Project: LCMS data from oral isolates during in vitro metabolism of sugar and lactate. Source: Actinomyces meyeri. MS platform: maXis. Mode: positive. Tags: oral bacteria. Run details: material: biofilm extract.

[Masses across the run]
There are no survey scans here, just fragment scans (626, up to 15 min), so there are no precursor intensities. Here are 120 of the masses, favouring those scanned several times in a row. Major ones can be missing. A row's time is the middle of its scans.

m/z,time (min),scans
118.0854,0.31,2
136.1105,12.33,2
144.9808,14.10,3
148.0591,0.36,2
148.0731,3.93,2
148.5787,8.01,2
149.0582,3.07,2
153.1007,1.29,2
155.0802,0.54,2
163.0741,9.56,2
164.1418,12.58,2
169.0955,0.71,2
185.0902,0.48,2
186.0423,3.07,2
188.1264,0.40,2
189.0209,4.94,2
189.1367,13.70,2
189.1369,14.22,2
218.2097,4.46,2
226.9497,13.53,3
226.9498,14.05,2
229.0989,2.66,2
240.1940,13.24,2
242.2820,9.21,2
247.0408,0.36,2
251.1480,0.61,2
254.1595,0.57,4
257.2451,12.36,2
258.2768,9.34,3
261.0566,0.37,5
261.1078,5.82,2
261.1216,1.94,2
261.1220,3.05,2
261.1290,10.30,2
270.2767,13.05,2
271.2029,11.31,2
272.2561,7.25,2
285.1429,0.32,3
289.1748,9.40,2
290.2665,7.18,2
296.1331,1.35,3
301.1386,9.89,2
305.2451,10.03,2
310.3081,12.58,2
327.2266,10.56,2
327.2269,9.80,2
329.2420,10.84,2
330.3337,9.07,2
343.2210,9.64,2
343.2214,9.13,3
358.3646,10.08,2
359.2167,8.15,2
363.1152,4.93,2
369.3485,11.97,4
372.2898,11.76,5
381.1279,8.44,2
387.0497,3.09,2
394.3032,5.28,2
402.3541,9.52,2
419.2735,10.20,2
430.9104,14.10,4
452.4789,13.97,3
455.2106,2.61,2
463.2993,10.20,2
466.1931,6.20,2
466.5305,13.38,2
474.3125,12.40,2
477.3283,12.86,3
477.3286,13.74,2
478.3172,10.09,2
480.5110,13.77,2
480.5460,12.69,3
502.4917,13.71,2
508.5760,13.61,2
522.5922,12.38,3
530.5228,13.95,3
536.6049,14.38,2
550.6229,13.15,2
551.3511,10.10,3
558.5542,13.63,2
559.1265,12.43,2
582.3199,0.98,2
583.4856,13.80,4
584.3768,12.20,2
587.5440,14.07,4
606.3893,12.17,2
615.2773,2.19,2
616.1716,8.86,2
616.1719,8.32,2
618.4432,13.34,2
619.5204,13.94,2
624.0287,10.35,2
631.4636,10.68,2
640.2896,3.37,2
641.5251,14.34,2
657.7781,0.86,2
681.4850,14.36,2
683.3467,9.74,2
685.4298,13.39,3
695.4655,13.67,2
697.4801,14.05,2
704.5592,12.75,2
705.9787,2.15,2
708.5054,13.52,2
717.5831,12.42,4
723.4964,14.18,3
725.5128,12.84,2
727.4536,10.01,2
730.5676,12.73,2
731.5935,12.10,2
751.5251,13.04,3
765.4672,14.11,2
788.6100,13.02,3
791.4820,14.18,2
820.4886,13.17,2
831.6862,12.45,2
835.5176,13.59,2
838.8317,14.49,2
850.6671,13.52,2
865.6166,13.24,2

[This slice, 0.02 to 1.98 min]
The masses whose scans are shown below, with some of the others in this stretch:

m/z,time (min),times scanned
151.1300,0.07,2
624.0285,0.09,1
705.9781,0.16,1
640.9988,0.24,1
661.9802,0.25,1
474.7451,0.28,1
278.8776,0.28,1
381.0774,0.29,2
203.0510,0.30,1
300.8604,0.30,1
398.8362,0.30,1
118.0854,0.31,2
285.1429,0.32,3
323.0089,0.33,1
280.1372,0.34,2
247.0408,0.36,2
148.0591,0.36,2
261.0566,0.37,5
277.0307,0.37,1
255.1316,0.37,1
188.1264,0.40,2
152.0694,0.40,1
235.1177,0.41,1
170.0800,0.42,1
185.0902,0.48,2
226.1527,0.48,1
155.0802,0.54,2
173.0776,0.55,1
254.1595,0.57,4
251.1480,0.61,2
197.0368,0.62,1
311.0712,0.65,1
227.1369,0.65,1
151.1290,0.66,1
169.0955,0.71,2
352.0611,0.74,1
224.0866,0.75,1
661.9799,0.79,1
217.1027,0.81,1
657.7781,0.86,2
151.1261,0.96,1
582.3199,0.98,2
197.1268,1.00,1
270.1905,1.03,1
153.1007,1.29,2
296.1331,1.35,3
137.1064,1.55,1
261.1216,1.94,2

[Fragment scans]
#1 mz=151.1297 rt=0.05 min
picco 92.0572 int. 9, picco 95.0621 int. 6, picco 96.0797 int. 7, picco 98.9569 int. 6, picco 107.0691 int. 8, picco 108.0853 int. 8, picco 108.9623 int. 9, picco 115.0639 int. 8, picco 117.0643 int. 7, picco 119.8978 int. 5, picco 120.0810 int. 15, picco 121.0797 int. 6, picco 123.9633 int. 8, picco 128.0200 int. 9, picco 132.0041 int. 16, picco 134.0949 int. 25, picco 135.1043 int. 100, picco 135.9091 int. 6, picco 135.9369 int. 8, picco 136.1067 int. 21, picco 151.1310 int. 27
Low-mass fragments fit 107.0691 C4H11O3+. Formula: undetermined. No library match.

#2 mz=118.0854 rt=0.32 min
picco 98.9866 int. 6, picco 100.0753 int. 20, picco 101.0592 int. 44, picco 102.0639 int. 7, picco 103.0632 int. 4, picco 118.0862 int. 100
Tentative composition C5H12NO2+. This scan alone may not settle the call. Confidence 0.87.
Peak formulas, by exact mass: m/z 100.0753 C5H10NO+ (loss of H2O) | m/z 101.0592 C5H9O2+ (loss of NH3) | m/z 118.0862 C5H12NO2+ precursor

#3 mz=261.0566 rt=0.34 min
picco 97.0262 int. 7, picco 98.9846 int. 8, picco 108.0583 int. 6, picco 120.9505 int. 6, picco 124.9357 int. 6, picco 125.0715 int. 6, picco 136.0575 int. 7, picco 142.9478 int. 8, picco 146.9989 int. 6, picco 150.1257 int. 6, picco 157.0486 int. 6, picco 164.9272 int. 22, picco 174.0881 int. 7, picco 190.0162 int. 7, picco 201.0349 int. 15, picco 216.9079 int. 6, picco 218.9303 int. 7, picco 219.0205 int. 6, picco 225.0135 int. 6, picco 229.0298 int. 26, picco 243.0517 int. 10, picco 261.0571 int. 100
Neutral losses: CH4O to 229.0298, C2H4O2 to 201.0349. Formula: undetermined. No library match.

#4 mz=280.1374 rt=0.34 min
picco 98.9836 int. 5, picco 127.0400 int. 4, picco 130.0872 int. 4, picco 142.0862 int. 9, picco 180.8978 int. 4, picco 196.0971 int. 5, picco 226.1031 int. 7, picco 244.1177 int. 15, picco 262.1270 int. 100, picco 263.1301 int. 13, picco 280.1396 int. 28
Tentative composition C11H22NO7+. This scan alone may not settle the call. Confidence 0.57.
Peak formulas, by exact mass: m/z 127.0400 C6H7O3+ | m/z 130.0872 C6H12NO2+ (loss of C5H10O5) | m/z 142.0862 C7H12NO2+ (loss of C4H10O5) | m/z 196.0971 C10H14NO3+ | m/z 244.1177 C11H18NO5+ (loss of 2 H2O) | m/z 262.1270 C11H20NO6+ (loss of H2O) | m/z 280.1396 C11H22NO7+ precursor
Structure candidates for C11H21NO7 [M+H]+, most likely first: N-(1-Deoxy-1-fructosyl)valine, CC(C)C(NCC1(O)OC(CO)C(O)C1O)C(=O)O: 0.08 | CC(C)C(NCC(=O)C(O)C(O)C(O)CO)C(=O)O: 0.04 | N-(1-deoxy-fructopyranos-1-yl)-valine betaine, CC(C)C(NCC1(O)OCC(O)C(O)C1O)C(=O)O: 0.04 | not listed: 0.84

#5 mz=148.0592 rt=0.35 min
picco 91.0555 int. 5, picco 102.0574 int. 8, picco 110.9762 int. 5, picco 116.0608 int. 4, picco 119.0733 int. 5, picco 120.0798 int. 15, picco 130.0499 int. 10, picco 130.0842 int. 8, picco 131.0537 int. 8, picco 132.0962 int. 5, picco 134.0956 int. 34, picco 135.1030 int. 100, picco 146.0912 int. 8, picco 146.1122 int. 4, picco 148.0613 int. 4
Tentative composition C5H10NO4+. This scan alone may not settle the call. Some main peaks are unassigned, so the spectrum may be mixed.

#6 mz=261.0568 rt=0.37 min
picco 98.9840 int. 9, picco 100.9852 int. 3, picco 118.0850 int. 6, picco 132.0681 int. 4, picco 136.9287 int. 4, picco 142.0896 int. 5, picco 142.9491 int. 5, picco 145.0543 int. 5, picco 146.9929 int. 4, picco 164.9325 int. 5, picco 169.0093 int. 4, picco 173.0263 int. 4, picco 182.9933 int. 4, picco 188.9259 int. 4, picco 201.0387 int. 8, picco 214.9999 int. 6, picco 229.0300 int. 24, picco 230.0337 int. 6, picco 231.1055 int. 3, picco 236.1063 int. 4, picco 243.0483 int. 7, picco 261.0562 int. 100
Neutral losses: CH4O to 229.0300. Formula: undetermined. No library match.

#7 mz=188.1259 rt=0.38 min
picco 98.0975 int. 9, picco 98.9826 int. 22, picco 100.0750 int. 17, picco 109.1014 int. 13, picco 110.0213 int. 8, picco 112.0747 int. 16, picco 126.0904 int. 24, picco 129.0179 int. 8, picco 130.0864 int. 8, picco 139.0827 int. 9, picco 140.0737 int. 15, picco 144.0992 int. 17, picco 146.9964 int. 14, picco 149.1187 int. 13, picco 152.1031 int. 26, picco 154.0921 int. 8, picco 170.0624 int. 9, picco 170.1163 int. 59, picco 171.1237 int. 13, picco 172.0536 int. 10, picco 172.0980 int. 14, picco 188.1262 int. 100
Neutral losses: 2 H2O to 152.1031. Formula: undetermined. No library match.

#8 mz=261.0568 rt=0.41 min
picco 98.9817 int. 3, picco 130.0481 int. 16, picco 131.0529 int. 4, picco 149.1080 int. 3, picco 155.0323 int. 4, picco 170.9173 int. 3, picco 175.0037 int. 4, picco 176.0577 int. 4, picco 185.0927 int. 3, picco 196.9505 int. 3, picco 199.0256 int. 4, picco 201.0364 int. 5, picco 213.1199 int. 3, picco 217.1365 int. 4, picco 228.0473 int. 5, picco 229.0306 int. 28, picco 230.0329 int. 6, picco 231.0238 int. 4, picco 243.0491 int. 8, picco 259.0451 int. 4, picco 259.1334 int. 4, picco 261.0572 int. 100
Neutral losses: CH4O to 229.0306, C2H4O2 to 201.0364. Formula: undetermined. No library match.

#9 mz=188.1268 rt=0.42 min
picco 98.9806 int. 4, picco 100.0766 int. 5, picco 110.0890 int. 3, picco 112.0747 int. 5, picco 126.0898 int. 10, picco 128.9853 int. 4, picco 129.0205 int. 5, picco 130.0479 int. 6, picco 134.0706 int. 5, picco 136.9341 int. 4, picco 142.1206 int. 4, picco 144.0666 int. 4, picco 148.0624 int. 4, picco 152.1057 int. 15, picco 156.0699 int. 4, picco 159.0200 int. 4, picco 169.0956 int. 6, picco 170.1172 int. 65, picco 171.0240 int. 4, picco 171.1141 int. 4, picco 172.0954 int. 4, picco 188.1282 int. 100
Neutral losses: 2 H2O to 152.1057. Candidate ion formulas, none certain: C9H18NO3+ 0.85. If right, neutral C9H17NO3, [M+H]+. Under C9H18NO3+: fragments: 172.0954 C8H14NO3+, 170.1172 C9H16NO2+, 152.1057 C9H14NO+, 144.0666 C6H10NO3+, 142.1206 C8H16NO+, 130.0479 C5H8NO3+, 126.0898 C7H12NO+, 112.0747 C6H10NO+, 100.0766 C5H10NO+. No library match.

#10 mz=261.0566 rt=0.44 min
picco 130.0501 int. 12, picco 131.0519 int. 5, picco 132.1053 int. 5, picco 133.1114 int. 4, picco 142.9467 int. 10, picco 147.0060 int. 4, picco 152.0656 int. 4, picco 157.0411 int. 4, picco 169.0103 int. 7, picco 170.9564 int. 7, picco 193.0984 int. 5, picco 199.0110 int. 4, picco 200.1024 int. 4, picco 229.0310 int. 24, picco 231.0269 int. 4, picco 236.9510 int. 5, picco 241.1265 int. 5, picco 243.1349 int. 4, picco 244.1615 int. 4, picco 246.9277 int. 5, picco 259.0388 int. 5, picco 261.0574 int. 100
Neutral losses: CH4O to 229.0310. Formula: undetermined. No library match.

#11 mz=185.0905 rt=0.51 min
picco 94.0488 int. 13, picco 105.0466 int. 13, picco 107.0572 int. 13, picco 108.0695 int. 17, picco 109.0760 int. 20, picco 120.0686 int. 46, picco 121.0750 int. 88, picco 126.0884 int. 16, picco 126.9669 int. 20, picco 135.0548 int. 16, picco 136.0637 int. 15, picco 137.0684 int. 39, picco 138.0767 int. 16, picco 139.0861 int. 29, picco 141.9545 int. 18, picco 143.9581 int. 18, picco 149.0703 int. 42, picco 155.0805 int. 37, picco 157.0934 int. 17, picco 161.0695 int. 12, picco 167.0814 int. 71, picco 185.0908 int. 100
Tentative composition C8H13N2O3+. This scan alone may not settle the call. Confidence 0.87.
Peak formulas, by exact mass: m/z 94.0488 C2H8NO3+ (loss of C6H5N) | m/z 109.0760 C6H9N2+ (loss of C2H4O3) | m/z 121.0750 C7H9N2+ (loss of CH2O2 + H2O) | m/z 135.0548 C7H7N2O+ | m/z 139.0861 C7H11N2O+ (loss of CH2O2) | m/z 149.0703 C8H9N2O+ (loss of 2 H2O) | m/z 155.0805 C7H11N2O2+ (loss of CH2O) | m/z 167.0814 C8H11N2O2+ (loss of H2O) | m/z 185.0908 C8H13N2O3+ precursor

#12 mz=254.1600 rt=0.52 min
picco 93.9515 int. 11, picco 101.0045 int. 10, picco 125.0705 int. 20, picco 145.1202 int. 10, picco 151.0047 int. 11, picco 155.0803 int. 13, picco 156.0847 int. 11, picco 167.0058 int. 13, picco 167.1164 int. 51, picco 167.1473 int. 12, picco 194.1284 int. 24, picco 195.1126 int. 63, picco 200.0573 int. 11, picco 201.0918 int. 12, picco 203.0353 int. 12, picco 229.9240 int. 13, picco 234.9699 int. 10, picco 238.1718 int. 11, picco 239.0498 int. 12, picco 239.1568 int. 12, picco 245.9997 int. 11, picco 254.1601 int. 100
Tentative composition C11H20N5O2+. This scan alone may not settle the call.

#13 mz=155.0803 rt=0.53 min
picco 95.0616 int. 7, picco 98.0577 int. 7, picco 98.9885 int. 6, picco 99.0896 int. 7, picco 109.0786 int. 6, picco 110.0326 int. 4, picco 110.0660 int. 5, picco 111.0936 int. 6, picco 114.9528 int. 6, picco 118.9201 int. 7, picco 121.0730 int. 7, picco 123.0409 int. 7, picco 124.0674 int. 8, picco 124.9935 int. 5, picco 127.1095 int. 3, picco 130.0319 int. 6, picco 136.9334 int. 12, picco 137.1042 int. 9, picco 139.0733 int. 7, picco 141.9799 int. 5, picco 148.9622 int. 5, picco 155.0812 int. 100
Tentative composition C7H11N2O2+. This scan alone may not settle the call.

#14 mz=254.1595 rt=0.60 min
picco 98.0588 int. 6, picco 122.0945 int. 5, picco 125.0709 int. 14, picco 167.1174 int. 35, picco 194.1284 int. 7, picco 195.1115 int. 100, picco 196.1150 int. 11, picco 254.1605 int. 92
[M+H]+ of C11H19N5O2; a weak lead is Verpacamide A, NC(N)=NCCCC1NC(=O)C2CCCN2C1=O or something close to it. This scan alone may not settle the call. Confidence 0.53.
Peak formulas, by exact mass: m/z 98.0588 C5H8NO+ (loss of C6H12N4O) | m/z 122.0945 C8H12N+ (loss of C3H8N4O2) | m/z 125.0709 C6H9N2O+ (loss of C5H11N3O) | m/z 167.1174 C9H15N2O+ (loss of C2H5N3O) | m/z 194.1284 C10H16N3O+ (loss of CH4N2O) | m/z 195.1115 C10H15N2O2+ (loss of CH5N3) | m/z 254.1605 C11H20N5O2+ precursor

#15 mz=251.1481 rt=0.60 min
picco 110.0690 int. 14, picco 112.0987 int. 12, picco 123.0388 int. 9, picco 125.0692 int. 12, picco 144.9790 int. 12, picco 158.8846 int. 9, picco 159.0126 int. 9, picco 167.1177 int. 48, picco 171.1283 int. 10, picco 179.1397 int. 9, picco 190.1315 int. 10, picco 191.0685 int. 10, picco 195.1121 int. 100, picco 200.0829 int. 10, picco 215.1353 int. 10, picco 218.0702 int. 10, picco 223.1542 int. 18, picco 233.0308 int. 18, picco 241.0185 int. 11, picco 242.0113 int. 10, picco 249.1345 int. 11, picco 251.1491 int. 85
Ion C12H19N4O2+, likely [M+H]+ of C12H18N4O2; structure open. This scan alone may not settle the call. Confidence 0.75.
Peak formulas, by exact mass: m/z 125.0692 C6H9N2O+ (loss of C6H10N2O) | m/z 167.1177 C9H15N2O+ (loss of C3H4N2O) | m/z 190.1315 C11H16N3+ (loss of CH3NO2) | m/z 195.1121 C10H15N2O2+ (loss of C2H4N2) | m/z 223.1542 C11H19N4O+ (loss of CO) | m/z 251.1491 C12H19N4O2+ precursor
Structure candidates for C12H18N4O2 [M+H]+, most likely first: Cyclo(histidyl-leucyl), CC(C)CC1NC(=O)C(Cc2cnc[nH]2)NC1=O: 0.30 | not listed: 0.70

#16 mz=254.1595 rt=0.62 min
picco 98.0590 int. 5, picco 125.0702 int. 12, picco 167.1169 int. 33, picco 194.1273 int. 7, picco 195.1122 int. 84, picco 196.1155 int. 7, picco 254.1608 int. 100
Ion C11H20N5O2+, likely [M+H]+ of C11H19N5O2; structure open. This scan alone may not settle the call. Confidence 0.77.
Peak formulas, by exact mass: m/z 98.0590 C5H8NO+ (loss of C6H12N4O) | m/z 125.0702 C6H9N2O+ (loss of C5H11N3O) | m/z 167.1169 C9H15N2O+ (loss of C2H5N3O) | m/z 194.1273 C10H16N3O+ (loss of CH4N2O) | m/z 195.1122 C10H15N2O2+ (loss of CH5N3)
Structure candidates for C11H19N5O2 [M+H]+, most likely first: Verpacamide A, NC(N)=NCCCC1NC(=O)C2CCCN2C1=O: 0.47 | not listed: 0.53

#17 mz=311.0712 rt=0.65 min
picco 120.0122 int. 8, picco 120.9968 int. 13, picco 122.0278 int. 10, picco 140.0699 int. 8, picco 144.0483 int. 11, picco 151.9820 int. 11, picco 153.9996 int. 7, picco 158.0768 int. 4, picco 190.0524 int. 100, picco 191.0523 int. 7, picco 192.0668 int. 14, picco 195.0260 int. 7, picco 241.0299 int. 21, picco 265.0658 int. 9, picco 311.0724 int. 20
Ion C10H19N2O5S2+, likely [M+H]+ of C10H18N2O5S2; structure open. Confidence 0.96.
Peak formulas, by exact mass: m/z 120.0122 C3H6NO2S+ (loss of C7H13NO3S) | m/z 120.9968 C3H5O3S+ (loss of C7H14N2O2S) | m/z 122.0278 C3H8NO2S+ (loss of C7H11NO3S) | m/z 140.0699 C7H10NO2+ (loss of C3H9NO3S2) | m/z 144.0483 C6H10NOS+ (loss of C4H9NO4S) | m/z 151.9820 C3H6NO2S2+ (loss of C7H13NO3) | m/z 153.9996 C3H8NO2S2+ (loss of C7H11NO3) | m/z 190.0524 C7H12NO3S+ (loss of C3H7NO2S) | m/z 195.0260 C5H11N2O2S2+ (loss of C5H8O3) | m/z 241.0299 C6H13N2O4S2+ (loss of C4H6O) | m/z 265.0658 C9H17N2O3S2+ (loss of CH2O2) | m/z 311.0724 C10H19N2O5S2+ precursor
Structure candidates for C10H18N2O5S2 [M+H]+, most likely first: CCCC(=O)NC(CSSCC(N)C(=O)O)C(=O)O: 0.40 | CC(C)C(=O)NC(CSSCC(N)C(=O)O)C(=O)O: 0.12 | CCCC(=O)OC(=O)C(N)CSSCC(N)C(=O)O: 0.04 | not listed: 0.44

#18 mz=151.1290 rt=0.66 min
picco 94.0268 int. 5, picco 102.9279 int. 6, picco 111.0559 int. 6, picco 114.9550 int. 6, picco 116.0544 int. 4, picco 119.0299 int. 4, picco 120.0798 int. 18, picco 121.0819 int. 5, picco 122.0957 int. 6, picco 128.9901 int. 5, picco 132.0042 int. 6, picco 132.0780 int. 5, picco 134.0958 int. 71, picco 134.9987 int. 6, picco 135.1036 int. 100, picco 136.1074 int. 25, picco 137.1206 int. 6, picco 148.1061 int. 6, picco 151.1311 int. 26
Formula: undetermined. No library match.

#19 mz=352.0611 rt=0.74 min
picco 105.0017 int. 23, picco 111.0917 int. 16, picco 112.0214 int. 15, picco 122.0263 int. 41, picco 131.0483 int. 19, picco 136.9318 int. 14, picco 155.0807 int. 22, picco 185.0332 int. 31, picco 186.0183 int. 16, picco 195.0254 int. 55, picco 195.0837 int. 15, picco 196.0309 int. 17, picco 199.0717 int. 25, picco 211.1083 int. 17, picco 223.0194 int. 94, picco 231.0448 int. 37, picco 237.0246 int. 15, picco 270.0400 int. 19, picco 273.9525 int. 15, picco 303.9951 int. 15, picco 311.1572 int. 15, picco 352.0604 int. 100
Neutral losses: C5H7NO3 to 223.0194. Candidate ion formulas, none certain: C14H14N3O6S+ 0.36. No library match.

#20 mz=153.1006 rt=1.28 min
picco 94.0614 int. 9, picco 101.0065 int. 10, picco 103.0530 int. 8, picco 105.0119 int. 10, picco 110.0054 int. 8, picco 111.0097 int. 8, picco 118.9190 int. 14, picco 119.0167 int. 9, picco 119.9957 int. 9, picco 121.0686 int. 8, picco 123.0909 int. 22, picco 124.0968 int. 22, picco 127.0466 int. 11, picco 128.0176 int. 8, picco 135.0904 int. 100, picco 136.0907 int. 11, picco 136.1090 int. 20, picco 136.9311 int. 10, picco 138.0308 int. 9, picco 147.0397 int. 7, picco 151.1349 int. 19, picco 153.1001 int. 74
Neutral losses: H2O to 135.0904. Candidate ion formulas, none certain: C6H14N2NaO+ 0.13. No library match.

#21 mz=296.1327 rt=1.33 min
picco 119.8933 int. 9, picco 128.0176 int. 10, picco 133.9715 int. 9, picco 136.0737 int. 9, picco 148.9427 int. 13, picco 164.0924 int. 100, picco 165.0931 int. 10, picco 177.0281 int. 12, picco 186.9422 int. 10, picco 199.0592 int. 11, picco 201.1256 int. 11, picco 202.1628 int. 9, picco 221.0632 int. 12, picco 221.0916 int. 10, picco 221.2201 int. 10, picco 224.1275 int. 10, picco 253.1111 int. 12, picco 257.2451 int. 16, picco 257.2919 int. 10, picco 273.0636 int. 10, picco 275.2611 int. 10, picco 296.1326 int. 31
Tentative composition C12H18N5O4+. This scan alone may not settle the call. Confidence 0.69.
Peak formulas, by exact mass: m/z 164.0924 C7H10N5+ (loss of C5H8O4) | m/z 177.0281 C8H5N2O3+ (loss of C4H13N3O) | m/z 199.0592 C10H7N4O+ | m/z 221.0916 C11H13N2O3+ (loss of CH5N3O) | m/z 296.1326 C12H18N5O4+ precursor
Structure candidates for C12H17N5O4 [M+H]+, most likely first: N6,N6-Dimethyladenosine, CN(C)c1ncnc2c1ncn2C1OC(CO)C(O)C1O: 0.20 | not listed: 0.80

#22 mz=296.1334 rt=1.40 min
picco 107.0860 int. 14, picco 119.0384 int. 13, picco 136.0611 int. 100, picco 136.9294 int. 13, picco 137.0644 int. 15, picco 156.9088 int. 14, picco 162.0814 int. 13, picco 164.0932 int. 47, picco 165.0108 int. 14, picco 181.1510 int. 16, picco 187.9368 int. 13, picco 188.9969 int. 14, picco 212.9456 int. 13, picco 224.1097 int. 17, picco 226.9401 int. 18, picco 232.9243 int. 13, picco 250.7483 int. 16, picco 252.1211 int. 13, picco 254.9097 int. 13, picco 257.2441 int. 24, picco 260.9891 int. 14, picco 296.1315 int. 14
Tentative composition C12H18N5O4+. This scan alone may not settle the call. Some main peaks are unassigned, so the spectrum may be mixed.

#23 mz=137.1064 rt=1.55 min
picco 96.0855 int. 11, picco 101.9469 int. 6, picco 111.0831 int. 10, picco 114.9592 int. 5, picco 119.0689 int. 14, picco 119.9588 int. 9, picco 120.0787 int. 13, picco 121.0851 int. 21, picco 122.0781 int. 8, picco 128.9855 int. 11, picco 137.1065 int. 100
Neutral losses: NH3 to 120.0787. Formula: undetermined. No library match.

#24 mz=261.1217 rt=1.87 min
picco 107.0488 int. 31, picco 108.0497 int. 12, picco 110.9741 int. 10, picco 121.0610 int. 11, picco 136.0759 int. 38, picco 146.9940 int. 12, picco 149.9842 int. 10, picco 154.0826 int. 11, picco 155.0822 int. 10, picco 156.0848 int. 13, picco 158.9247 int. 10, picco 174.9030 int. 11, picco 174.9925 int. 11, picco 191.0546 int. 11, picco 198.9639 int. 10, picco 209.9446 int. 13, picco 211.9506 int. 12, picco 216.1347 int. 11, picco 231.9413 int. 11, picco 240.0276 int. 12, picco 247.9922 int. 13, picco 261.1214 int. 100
Tentative composition C14H17N2O3+. This scan alone may not settle the call.

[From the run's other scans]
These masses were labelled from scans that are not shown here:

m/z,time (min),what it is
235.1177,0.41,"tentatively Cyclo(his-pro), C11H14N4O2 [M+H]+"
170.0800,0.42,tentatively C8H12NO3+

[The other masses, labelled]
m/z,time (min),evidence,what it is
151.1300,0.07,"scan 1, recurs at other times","unlabelled (perhaps background, or a peak's tail)"
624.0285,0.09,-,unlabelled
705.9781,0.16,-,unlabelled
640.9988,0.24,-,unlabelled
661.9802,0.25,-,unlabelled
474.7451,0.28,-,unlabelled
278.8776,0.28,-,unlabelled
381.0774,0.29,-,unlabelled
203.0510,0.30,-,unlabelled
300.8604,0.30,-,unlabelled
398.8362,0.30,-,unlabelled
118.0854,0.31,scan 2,tentatively C5H12NO2+
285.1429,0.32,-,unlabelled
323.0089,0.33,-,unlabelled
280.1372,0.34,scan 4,tentatively C11H22NO7+
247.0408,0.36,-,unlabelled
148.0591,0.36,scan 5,tentatively C5H10NO4+ (the spectrum may be mixed)
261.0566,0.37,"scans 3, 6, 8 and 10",unlabelled
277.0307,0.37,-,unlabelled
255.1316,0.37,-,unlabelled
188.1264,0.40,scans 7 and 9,unlabelled
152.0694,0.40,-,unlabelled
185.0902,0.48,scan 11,tentatively C8H13N2O3+
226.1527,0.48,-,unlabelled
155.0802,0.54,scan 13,tentatively C7H11N2O2+
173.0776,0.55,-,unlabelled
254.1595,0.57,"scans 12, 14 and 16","tentatively Verpacamide A or an isomer, C11H19N5O2 [M+H]+"
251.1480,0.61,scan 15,probably C12H18N4O2 [M+H]+
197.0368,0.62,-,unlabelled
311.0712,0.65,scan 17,probably C10H18N2O5S2 [M+H]+
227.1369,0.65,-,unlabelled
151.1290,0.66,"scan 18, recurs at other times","unlabelled (perhaps background, or a peak's tail)"
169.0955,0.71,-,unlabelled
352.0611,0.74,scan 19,unlabelled
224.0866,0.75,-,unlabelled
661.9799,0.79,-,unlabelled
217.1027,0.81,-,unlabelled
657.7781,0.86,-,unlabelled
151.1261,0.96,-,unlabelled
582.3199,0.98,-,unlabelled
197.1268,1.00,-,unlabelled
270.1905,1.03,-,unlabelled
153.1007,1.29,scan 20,unlabelled
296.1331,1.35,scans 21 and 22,tentatively C12H18N5O4+
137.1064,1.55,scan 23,unlabelled
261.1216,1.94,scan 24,tentatively C14H17N2O3+